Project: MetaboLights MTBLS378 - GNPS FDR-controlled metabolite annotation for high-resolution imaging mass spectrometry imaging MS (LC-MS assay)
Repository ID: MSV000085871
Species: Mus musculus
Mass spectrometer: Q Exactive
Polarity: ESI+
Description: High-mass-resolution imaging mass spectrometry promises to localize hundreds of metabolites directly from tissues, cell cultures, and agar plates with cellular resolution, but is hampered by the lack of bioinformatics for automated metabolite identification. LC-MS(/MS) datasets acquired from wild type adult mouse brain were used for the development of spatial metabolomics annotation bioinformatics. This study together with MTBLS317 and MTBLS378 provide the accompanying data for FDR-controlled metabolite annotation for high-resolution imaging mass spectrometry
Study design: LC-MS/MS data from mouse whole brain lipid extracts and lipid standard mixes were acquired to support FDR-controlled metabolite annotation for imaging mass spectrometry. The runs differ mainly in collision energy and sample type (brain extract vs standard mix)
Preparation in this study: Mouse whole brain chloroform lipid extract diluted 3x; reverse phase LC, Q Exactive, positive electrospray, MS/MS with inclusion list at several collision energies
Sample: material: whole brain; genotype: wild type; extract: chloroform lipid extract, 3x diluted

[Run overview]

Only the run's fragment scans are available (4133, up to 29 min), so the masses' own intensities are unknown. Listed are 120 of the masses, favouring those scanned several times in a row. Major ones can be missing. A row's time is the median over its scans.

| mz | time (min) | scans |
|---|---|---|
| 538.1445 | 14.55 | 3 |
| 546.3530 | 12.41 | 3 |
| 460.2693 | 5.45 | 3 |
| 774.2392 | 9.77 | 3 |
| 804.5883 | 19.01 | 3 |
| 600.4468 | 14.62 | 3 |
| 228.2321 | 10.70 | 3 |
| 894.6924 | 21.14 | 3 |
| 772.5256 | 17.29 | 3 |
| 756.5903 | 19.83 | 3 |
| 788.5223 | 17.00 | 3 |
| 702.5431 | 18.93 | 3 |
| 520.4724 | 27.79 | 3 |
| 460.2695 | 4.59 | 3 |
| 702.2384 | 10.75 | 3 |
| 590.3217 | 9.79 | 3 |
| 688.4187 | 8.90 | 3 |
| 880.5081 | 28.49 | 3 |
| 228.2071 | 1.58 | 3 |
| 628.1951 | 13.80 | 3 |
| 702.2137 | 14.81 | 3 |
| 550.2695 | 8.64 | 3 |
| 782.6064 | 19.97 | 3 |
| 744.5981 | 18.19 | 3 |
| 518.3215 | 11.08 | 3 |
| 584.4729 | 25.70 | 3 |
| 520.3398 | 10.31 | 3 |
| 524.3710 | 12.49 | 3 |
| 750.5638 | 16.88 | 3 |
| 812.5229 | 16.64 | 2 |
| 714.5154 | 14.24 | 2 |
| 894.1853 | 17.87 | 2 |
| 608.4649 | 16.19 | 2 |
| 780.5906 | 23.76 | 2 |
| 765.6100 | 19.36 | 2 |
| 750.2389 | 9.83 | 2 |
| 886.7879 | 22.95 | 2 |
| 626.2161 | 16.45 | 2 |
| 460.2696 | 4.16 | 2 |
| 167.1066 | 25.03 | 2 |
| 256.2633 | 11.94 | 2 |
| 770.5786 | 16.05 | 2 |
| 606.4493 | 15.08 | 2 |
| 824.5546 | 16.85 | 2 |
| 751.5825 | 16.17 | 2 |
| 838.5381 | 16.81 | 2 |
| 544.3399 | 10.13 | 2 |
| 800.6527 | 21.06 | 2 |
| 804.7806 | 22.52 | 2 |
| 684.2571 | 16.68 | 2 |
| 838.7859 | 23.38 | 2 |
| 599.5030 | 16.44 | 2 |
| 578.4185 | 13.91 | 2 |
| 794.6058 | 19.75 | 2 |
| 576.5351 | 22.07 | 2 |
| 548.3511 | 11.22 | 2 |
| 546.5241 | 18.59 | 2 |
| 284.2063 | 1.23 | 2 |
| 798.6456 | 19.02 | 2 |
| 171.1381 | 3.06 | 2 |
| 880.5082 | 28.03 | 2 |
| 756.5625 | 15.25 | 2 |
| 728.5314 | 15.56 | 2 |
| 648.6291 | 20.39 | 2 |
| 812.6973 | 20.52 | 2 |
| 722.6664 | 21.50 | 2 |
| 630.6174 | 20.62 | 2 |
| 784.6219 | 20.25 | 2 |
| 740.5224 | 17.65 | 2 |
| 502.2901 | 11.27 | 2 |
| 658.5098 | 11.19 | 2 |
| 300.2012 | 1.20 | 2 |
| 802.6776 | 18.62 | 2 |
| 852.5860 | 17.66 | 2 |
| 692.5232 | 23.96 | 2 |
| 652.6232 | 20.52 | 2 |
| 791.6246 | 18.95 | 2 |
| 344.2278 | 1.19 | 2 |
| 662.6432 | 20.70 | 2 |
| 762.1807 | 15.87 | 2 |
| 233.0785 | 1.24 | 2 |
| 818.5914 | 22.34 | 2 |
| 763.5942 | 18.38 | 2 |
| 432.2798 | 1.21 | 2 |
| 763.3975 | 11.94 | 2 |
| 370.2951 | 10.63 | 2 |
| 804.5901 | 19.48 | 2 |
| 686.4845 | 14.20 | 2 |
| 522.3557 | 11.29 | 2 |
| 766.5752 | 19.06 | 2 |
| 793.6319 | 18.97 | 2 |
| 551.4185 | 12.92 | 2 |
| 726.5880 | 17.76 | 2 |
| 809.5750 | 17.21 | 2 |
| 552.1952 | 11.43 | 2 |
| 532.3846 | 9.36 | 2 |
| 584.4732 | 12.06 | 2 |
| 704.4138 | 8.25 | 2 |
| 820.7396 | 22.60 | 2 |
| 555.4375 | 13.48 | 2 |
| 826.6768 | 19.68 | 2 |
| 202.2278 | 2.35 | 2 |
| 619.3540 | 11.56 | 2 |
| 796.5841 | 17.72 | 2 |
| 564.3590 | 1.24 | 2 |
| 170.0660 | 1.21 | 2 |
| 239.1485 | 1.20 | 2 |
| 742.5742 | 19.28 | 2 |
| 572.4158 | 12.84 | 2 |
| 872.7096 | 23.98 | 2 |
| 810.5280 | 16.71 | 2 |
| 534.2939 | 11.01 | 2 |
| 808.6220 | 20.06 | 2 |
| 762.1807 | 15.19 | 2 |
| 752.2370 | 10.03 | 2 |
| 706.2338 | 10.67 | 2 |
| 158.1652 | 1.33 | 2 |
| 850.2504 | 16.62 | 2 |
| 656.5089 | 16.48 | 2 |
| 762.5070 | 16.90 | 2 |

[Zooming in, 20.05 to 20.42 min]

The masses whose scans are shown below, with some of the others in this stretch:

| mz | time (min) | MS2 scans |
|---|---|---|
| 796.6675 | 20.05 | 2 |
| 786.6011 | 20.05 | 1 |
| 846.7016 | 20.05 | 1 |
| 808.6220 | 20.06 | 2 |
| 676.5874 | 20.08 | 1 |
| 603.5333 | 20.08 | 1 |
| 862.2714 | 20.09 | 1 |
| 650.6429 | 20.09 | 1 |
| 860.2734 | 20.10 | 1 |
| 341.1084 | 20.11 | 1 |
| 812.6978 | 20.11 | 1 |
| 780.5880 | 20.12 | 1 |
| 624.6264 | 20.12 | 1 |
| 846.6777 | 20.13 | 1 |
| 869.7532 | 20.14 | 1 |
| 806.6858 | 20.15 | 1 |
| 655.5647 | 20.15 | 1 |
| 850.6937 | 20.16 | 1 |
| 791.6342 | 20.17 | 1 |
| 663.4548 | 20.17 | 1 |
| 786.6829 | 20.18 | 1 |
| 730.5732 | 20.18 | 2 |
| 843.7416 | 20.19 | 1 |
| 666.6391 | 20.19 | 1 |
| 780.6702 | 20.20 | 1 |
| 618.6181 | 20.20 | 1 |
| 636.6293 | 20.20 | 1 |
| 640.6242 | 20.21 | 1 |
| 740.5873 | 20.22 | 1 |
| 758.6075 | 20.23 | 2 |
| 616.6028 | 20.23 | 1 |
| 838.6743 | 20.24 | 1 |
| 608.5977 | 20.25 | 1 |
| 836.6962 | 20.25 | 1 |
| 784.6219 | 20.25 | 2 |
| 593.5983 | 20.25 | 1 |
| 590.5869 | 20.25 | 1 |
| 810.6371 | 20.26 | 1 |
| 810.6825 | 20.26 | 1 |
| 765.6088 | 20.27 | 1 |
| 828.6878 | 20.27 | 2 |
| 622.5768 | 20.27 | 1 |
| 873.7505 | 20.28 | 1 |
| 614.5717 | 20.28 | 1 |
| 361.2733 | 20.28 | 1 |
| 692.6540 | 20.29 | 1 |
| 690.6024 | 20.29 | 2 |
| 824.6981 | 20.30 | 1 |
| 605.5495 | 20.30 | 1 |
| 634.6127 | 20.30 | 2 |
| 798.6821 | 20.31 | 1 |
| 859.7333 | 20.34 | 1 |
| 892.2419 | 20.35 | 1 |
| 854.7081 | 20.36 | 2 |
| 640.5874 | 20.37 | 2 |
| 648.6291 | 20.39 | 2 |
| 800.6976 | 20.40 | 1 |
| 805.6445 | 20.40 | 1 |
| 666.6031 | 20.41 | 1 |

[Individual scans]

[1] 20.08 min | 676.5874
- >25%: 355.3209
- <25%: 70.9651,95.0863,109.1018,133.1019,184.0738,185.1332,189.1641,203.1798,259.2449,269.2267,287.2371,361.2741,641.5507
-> Fragments are those of a diacylglycerol. Mass fits DG 19:0_20:4, C42H74O5, as [M+NH4]+.
Fragment ions: 203.1798: C15H23+ | 269.2267: C20H29+ | 287.2371: C20H31O+ | 355.3209: C22H43O3+ | 361.2741: C23H37O3+ | 641.5507: C42H73O4+ (loss of H2O + NH3)

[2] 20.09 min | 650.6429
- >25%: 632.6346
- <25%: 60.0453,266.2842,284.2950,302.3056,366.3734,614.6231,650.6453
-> Ion formula C42H84NO3+; adduct and structure open. Likely class: Sphingolipids.
Fragment ions: 266.2842: C18H36N+ | 284.2950: C18H38NO+ | 302.3056: C18H40NO2+ | 366.3734: C24H48NO+ | 614.6231: C42H80NO+ (loss of 2 H2O) | 632.6346: C42H82NO2+ (loss of H2O) | 650.6453: precursor

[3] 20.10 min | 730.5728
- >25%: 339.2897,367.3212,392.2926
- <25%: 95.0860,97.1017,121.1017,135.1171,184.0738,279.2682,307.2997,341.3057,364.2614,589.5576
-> C41H81NO7P+; most likely C41H80NO7P as [M+H]+. No structure assigned. Likely class: Glycerophospholipids.
Fragment ions: 307.2997: C21H39O+ | 339.2897: C21H39O3+ | 364.2614: C18H39NO4P+ | 367.3212: C23H43O3+ | 392.2926: C20H43NO4P+ | 589.5576: C39H73O3+

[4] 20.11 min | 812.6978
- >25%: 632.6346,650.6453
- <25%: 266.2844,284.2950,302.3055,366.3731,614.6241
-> C48H94NO8+; most likely C48H93NO8 as [M+H]+. No structure assigned. Likely class: Sphingolipids.
Fragment ions: 284.2950: C18H38NO+ | 302.3055: C18H40NO2+ | 632.6346: C42H82NO2+ | 650.6453: C42H84NO3+

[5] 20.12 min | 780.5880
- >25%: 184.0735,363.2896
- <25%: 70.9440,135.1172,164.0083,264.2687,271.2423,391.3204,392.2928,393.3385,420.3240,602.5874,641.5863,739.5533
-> Tentative composition C45H83NO7P+.
Fragment ions: 264.2687: C18H34N+ | 363.2896: C23H39O3+ | 391.3204: C25H43O3+ | 420.3240: C22H47NO4P+ | 602.5874: C40H76NO2+ | 641.5863: C43H77O3+

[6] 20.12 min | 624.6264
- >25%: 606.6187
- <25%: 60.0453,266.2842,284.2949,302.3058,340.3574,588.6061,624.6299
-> Ion formula C40H82NO3+; adduct and structure open. Likely class: Sphingolipids.
Fragment ions: 266.2842: C18H36N+ | 284.2949: C18H38NO+ | 302.3058: C18H40NO2+ | 340.3574: C22H46NO+ | 606.6187: C40H80NO2+ (loss of H2O) | 624.6299: precursor

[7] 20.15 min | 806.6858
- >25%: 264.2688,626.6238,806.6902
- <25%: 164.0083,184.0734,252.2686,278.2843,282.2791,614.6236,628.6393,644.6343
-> C49H92NO7+; most likely C49H93NO8 as [M+H-H2O]+. No structure assigned.
Fragment ions: 264.2688: C18H34N+ | 278.2843: C19H36N+ | 282.2791: C18H36NO+ | 626.6238: C43H80NO+ | 628.6393: C43H82NO+ | 644.6343: C43H82NO2+ | 806.6902: precursor

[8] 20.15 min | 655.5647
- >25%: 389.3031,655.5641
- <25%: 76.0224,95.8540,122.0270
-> Tentative composition C43H75O4+. A better scan would help confirm this.

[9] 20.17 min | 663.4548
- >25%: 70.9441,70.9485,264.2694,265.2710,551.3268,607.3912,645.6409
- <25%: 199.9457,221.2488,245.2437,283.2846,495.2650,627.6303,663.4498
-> Tentative composition C42H64O4P+. Much of the strong signal is not assigned to this ion.

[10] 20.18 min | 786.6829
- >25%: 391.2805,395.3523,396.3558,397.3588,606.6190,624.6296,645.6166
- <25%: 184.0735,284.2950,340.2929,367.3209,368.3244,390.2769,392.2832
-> Ion formula C46H92NO8+; adduct and structure open. Likely class: Sphingolipids.
Fragment ions: 284.2950: C18H38NO+ | 367.3209: C23H43O3+ | 390.2769: C24H38O4+• | 395.3523: C25H47O3+ | 606.6190: C40H80NO2+ | 624.6296: C40H82NO3+ | 645.6166: C43H81O3+

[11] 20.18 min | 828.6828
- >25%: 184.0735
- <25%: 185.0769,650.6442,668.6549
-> ether phosphatidylcholine; PC O-40:2; C48H94NO7P; [M+H]+. Only the total of carbons and double bonds is known.
Fragment ions: 650.6442: C42H84NO3+ | 668.6549: C42H86NO4+

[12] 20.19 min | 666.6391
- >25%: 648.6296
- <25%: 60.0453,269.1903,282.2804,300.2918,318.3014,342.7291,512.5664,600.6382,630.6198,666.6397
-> Ion formula C42H84NO4+; adduct and structure open. Likely class: Sphingolipids.
Fragment ions: 60.0453: C2H6NO+ | 282.2804: C18H36NO+ | 318.3014: C18H40NO3+ | 630.6198: C42H80NO2+ (loss of 2 H2O) | 648.6296: C42H82NO3+ (loss of H2O) | 666.6397: precursor

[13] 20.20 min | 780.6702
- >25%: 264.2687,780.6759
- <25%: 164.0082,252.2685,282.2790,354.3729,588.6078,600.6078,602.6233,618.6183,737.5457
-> Ion formula C47H90NO7+; adduct and structure open.
Fragment ions: 264.2687: C18H34N+ | 282.2790: C18H36NO+ | 600.6078: C41H78NO+ | 602.6233: C41H80NO+ | 618.6183: C41H80NO2+ | 780.6759: precursor

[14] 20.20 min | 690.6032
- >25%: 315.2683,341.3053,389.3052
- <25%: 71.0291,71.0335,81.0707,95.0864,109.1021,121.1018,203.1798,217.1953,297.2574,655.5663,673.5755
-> Lipid: DG 18:0_22:4 (C43H76O5, [M+NH4]+).
Fragment ions: 81.0707: C6H9+ | 95.0864: C7H11+ | 203.1798: C15H23+ | 217.1953: C16H25+ | 297.2574: C22H33+ | 315.2683: C22H35O+ | 341.3053: C21H41O3+ | 389.3052: C25H41O3+ | 655.5663: C43H75O4+ (loss of H2O + NH3) | 673.5755: C43H77O5+ (loss of NH3)

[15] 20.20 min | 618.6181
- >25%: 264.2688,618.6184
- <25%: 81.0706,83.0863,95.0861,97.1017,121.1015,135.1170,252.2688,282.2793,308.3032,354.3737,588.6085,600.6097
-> Ion formula C41H80NO2+; adduct and structure open. Likely class: Sphingolipids.
Fragment ions: 252.2688: C17H34N+ | 264.2688: C18H34N+ | 282.2793: C18H36NO+ | 600.6097: C41H78NO+ (loss of H2O) | 618.6184: precursor

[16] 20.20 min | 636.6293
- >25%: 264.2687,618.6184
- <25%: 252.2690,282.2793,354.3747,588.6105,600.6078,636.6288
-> Level 3: Cer 18:1;O2/23:0 | C41H81NO3 | [M+H]+. Double-bond positions are not determined.
Fragment ions: 252.2690: C17H34N+ | 264.2687: C18H34N+ | 282.2793: C18H36NO+ | 600.6078: C41H78NO+ (loss of 2 H2O) | 618.6184: C41H80NO2+ (loss of H2O) | 636.6288: precursor

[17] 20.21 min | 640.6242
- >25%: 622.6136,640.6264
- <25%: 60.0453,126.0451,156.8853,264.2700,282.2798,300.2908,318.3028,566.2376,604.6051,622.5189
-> Probably Cer 40:0;O3, C40H81NO4, as [M+H]+.
Fragment ions: 60.0453: C2H6NO+ | 264.2700: C18H34N+ | 282.2798: C18H36NO+ | 300.2908: C18H38NO2+ | 604.6051: C40H78NO2+ (loss of 2 H2O) | 622.6136: C40H80NO3+ (loss of H2O) | 640.6264: precursor

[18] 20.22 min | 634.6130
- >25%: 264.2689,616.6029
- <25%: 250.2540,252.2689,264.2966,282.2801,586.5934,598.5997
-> Fragments are those of a ceramide. Mass fits Cer 18:1;O2/23:1, C41H79NO3, as [M+H]+. Double-bond positions are not determined.
Fragment ions: 252.2689: C17H34N+ | 264.2689: C18H34N+ | 282.2801: C18H36NO+ | 616.6029: C41H78NO2+ (loss of H2O)

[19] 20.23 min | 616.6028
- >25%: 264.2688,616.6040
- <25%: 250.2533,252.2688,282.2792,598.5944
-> Elutes with scan 18, and together they fit one molecule, C41H79NO3, as [M+H]+ there and [M+H-H2O]+ here. The ion is then C41H78NO2+.
Fragment ions: 250.2533: C17H32N+ | 252.2688: C17H34N+ | 264.2688: C18H34N+ | 282.2792: C18H36NO+ | 598.5944: C41H76NO+ (loss of H2O) | 616.6040: precursor

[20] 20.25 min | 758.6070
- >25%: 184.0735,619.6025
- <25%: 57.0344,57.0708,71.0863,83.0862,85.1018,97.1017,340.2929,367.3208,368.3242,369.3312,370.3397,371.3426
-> Tentative composition C43H85NO7P+.
Fragment ions: 57.0344: C3H5O+ | 57.0708: C4H9+ | 71.0863: C5H11+ | 85.1018: C6H13+ | 97.1017: C7H13+ | 367.3208: C23H43O3+ | 619.6025: C41H79O3+

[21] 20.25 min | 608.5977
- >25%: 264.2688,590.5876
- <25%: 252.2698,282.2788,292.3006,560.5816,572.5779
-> The fragments point to ceramide: Cer 18:1;O2/21:0, C39H77NO3, [M+H]+.
Fragment ions: 252.2698: C17H34N+ | 264.2688: C18H34N+ | 282.2788: C18H36NO+ | 292.3006: C20H38N+ | 572.5779: C39H74NO+ (loss of 2 H2O) | 590.5876: C39H76NO2+ (loss of H2O)

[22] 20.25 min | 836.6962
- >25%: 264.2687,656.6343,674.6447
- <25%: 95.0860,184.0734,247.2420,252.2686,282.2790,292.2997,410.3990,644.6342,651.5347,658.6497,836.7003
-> hexosylceramide; HexCer 44:3;O2; C50H93NO8; [M+H]+.
Fragment ions: 247.2420: C18H31+ | 252.2686: C17H34N+ | 264.2687: C18H34N+ | 282.2790: C18H36NO+ | 292.2997: C20H38N+ | 410.3990: C26H52NO2+ | 644.6342: C43H82NO2+ | 656.6343: C44H82NO2+ | 658.6497: C44H84NO2+ | 674.6447: C44H84NO3+ | 836.7003: precursor

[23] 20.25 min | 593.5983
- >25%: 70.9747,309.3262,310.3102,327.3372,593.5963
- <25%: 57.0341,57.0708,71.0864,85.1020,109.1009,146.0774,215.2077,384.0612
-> [M+H]+ of C38H76N2O2; a weak lead is CCCCCCCCCCCCCCCCCC(=O)NCCNC(=O)CCCCCCCCCCCCCCCCC or something close to it. Likely class: Fatty Acyls.
Fragment ions: 57.0708: C4H9+ | 71.0864: C5H11+ | 85.1020: C6H13+ | 309.3262: C20H41N2+ | 310.3102: C20H40NO+ | 327.3372: C20H43N2O+ | 593.5963: precursor

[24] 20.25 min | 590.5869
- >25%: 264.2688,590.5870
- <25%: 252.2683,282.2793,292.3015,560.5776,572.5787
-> Elutes with scan 21, and together they fit one molecule, C39H77NO3, as [M+H]+ there and [M+H-H2O]+ here. That would make the ion C39H76NO2+.
Fragment ions: 252.2683: C17H34N+ | 264.2688: C18H34N+ | 282.2793: C18H36NO+ | 572.5787: C39H74NO+ (loss of H2O) | 590.5870: precursor

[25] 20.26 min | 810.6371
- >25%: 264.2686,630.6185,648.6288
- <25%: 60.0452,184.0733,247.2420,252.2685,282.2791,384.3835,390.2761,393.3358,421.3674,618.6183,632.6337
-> Ion formula C47H89NO7P+; adduct and structure open. Likely class: Glycerophospholipids. A better scan would help confirm this.
Fragment ions: 247.2420: C18H31+ | 252.2685: C17H34N+ | 264.2686: C18H34N+ | 282.2791: C18H36NO+ | 384.3835: C24H50NO2+ | 390.2761: C20H41NO4P+ | 393.3358: C25H45O3+ | 421.3674: C27H49O3+ | 618.6183: C41H80NO2+ | 630.6185: C42H80NO2+ | 632.6337: C42H82NO2+ | 648.6288: C42H82NO3+

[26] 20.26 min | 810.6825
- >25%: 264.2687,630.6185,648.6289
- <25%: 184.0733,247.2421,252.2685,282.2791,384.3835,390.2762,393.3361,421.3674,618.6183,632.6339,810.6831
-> The fragments point to hexosylceramide: HexCer 18:1;O2/24:1, C48H91NO8, [M+H]+. Double-bond positions are not determined.
Fragment ions: 247.2421: C18H31+ | 252.2685: C17H34N+ | 264.2687: C18H34N+ | 282.2791: C18H36NO+ | 384.3835: C24H50NO2+ | 393.3361: C25H45O3+ | 421.3674: C27H49O3+ | 618.6183: C41H80NO2+ | 630.6185: C42H80NO2+ | 632.6339: C42H82NO2+ | 648.6289: C42H82NO3+ | 810.6831: precursor

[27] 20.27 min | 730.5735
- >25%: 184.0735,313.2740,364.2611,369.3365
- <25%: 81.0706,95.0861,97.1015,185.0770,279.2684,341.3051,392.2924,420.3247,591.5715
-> Ion formula C41H81NO7P+; adduct and structure open. Likely class: Glycerophospholipids.
Fragment ions: 279.2684: C19H35O+ | 313.2740: C19H37O3+ | 341.3051: C21H41O3+ | 364.2611: C18H39NO4P+ | 369.3365: C23H45O3+ | 392.2924: C20H43NO4P+ | 420.3247: C22H47NO4P+ | 591.5715: C39H75O3+

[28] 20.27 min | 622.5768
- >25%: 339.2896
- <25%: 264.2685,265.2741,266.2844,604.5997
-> C39H76NO4+; most likely C39H72O4 as [M+NH4]+. No structure assigned. Likely class: Glycerolipids.
Fragment ions: 266.2844: C18H36N+ | 339.2896: C21H39O3+

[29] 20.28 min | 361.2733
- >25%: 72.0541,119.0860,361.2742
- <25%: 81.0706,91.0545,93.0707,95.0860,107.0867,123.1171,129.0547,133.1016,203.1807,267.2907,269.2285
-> Ion formula C23H37O3+; adduct and structure open.

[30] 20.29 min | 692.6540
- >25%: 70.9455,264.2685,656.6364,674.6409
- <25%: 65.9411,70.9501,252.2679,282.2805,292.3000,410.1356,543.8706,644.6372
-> C44H86NO4+; most likely C44H85NO4 as [M+H]+. No structure assigned.
Fragment ions: 252.2679: C17H34N+ | 264.2685: C18H34N+ | 282.2805: C18H36NO+ | 292.3000: C20H38N+ | 644.6372: C43H82NO2+ (loss of CH4O2) | 656.6364: C44H82NO2+ (loss of 2 H2O)

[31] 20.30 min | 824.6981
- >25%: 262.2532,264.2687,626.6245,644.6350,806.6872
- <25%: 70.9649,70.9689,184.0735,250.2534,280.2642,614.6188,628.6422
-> [M+H]+ of HexCer 43:2;O2, C49H93NO8 (rule-based lipid annotation).
Fragment ions: 262.2532: C18H32N+ | 264.2687: C18H34N+ | 280.2642: C18H34NO+ | 626.6245: C43H80NO+ | 628.6422: C43H82NO+ | 644.6350: C43H82NO2+ | 806.6872: C49H92NO7+ (loss of H2O)

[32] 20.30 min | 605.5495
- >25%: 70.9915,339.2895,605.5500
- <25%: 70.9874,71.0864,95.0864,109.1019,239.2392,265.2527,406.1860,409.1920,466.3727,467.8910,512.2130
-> Tentative composition C39H73O4+.

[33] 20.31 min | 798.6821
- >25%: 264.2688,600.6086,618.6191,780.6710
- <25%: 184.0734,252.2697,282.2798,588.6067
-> [M+H]+ of HexCer 18:1;O2/23:0, C47H91NO8 (rule-based lipid annotation).
Fragment ions: 264.2688: C18H34N+ | 282.2798: C18H36NO+ | 588.6067: C40H78NO+ | 600.6086: C41H78NO+ | 618.6191: C41H80NO2+ | 780.6710: C47H90NO7+ (loss of H2O)

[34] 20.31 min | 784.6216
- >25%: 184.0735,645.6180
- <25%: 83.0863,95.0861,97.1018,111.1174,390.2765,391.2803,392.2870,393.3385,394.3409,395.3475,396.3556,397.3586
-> Ion formula C45H87NO7P+; adduct and structure open. Likely class: Glycerophospholipids.
Fragment ions: 83.0863: C6H11+ | 95.0861: C7H11+ | 97.1018: C7H13+ | 111.1174: C8H15+ | 390.2765: C20H41NO4P+ | 645.6180: C43H81O3+

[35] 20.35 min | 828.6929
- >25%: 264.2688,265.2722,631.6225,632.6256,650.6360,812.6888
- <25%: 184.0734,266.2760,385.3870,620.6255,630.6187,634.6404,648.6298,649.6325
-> C48H94NO9+; most likely C48H93NO9 as [M+H]+. No structure assigned.
Chance of each structure for C48H93NO9 [M+H]+: CCCCCCCCCCCCCC=CC(O)C(COC1OC(CO)C(O)C(O)C1O)NC(=O)OCCCCCCCCCCCCCCCCCCCCCCC (0.08) | other (0.92)
Fragment ions: 264.2688: C18H34N+ | 620.6255: C45H80+• | 630.6187: C42H80NO2+ | 632.6256: C46H80+• | 634.6404: C46H82+• | 648.6298: C42H82NO3+ | 650.6360: C46H82O+•

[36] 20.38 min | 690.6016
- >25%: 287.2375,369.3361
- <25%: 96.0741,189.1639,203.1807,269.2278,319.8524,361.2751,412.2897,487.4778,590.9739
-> C43H80NO5+; most likely C43H76O5 as [M+NH4]+. No structure assigned. Likely class: Glycerolipids.
Fragment ions: 189.1639: C14H21+ | 287.2375: C20H31O+ | 361.2751: C23H37O3+ | 369.3361: C23H45O3+

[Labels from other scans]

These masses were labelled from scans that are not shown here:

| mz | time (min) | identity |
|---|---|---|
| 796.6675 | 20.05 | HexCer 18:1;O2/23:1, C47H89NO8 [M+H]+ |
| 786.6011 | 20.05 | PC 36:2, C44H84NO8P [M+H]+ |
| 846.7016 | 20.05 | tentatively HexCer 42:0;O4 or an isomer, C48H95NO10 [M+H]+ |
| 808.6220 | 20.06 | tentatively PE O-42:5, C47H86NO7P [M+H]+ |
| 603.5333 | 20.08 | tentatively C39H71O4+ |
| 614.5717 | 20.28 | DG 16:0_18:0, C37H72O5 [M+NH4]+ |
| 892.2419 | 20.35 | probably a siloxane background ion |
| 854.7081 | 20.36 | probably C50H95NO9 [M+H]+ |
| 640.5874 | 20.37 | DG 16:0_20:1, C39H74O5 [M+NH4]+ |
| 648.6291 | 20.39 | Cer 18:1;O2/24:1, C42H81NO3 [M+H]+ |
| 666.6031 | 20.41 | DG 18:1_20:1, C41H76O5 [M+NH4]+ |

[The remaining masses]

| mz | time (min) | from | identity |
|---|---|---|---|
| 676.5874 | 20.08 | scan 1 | DG 19:0_20:4, C42H74O5 [M+NH4]+ |
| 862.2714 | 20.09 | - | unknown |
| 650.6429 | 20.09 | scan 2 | C42H84NO3+ |
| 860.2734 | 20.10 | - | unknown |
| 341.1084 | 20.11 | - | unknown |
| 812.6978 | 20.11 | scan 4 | probably C48H93NO8 [M+H]+ |
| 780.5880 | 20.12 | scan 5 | tentatively C45H83NO7P+ |
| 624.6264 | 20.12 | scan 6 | C40H82NO3+ |
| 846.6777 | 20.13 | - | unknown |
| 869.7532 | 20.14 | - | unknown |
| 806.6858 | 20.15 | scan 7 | probably C49H93NO8 [M+H-H2O]+ |
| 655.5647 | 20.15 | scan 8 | tentatively C43H75O4+ |
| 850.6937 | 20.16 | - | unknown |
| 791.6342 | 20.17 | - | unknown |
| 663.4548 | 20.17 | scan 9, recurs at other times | tentatively C42H64O4P+ (the spectrum may be mixed) (perhaps background, or a peak's tail) |
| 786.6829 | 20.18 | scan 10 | C46H92NO8+ |
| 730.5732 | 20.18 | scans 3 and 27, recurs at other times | probably C41H80NO7P [M+H]+ (perhaps background, or a peak's tail) |
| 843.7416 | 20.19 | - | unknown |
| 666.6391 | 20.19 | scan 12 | C42H84NO4+ |
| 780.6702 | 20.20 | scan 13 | C47H90NO7+ |
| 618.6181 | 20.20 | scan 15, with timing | probably [M+H-H2O]+ of the molecule that gives 636.6293 (Cer 18:1;O2/23:0) |
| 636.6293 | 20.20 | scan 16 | Cer 18:1;O2/23:0, C41H81NO3 [M+H]+ |
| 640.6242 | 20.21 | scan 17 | likely Cer 40:0;O3, C40H81NO4 [M+H]+ |
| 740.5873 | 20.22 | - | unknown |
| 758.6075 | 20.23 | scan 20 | tentatively C43H85NO7P+ |
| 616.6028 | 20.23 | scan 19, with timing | probably [M+H-H2O]+ of the molecule that gives 634.6127 (Cer 18:1;O2/23:1) |
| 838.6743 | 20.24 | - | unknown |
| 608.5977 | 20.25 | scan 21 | Cer 18:1;O2/21:0, C39H77NO3 [M+H]+ |
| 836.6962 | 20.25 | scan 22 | HexCer 44:3;O2, C50H93NO8 [M+H]+ |
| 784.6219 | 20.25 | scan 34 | C45H87NO7P+ |
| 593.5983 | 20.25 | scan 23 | tentatively CCCCCCCCCCCCCCCCCC(=O)NCCNC(=O)CCCCCCCCCCCCCCCCC or an isomer, C38H76N2O2 [M+H]+, usually a lab contaminant |
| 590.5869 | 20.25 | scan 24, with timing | probably [M+H-H2O]+ of the molecule that gives 608.5977 (Cer 18:1;O2/21:0) |
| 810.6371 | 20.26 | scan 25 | probably C47H89NO7P+ |
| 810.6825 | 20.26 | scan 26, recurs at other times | HexCer 18:1;O2/24:1, C48H91NO8 [M+H]+ (perhaps background, or a peak's tail) |
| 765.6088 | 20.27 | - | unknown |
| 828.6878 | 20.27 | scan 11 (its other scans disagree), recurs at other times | PC O-40:2, C48H94NO7P [M+H]+ (perhaps background, or a peak's tail) |
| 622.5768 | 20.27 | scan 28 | probably C39H72O4 [M+NH4]+ |
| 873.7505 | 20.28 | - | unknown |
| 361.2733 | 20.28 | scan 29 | probably C23H37O3+ |
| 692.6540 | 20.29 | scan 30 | probably C44H85NO4 [M+H]+ |
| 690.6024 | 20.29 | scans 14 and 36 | DG 18:0_22:4, C43H76O5 [M+NH4]+ |
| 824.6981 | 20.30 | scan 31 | HexCer 43:2;O2, C49H93NO8 [M+H]+ |
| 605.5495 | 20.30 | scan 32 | tentatively C39H73O4+ |
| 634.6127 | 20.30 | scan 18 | Cer 18:1;O2/23:1, C41H79NO3 [M+H]+ |
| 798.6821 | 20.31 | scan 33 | HexCer 18:1;O2/23:0, C47H91NO8 [M+H]+ |
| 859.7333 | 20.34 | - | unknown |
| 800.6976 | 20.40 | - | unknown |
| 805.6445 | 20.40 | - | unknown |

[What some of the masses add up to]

- At 20.20 min, 2 masses probably come from one molecule, Cer 18:1;O2/23:0 (C41H81NO3): 636.6293 [M+H]+ and 618.6181 [M+H-H2O]+.
- At 20.25 min, 2 masses probably come from one molecule, Cer 18:1;O2/21:0 (C39H77NO3): 608.5977 [M+H]+ and 590.5869 [M+H-H2O]+.
- At 20.30 min, 2 masses probably come from one molecule, Cer 18:1;O2/23:1 (C41H79NO3): 634.6127 [M+H]+ and 616.6028 [M+H-H2O]+.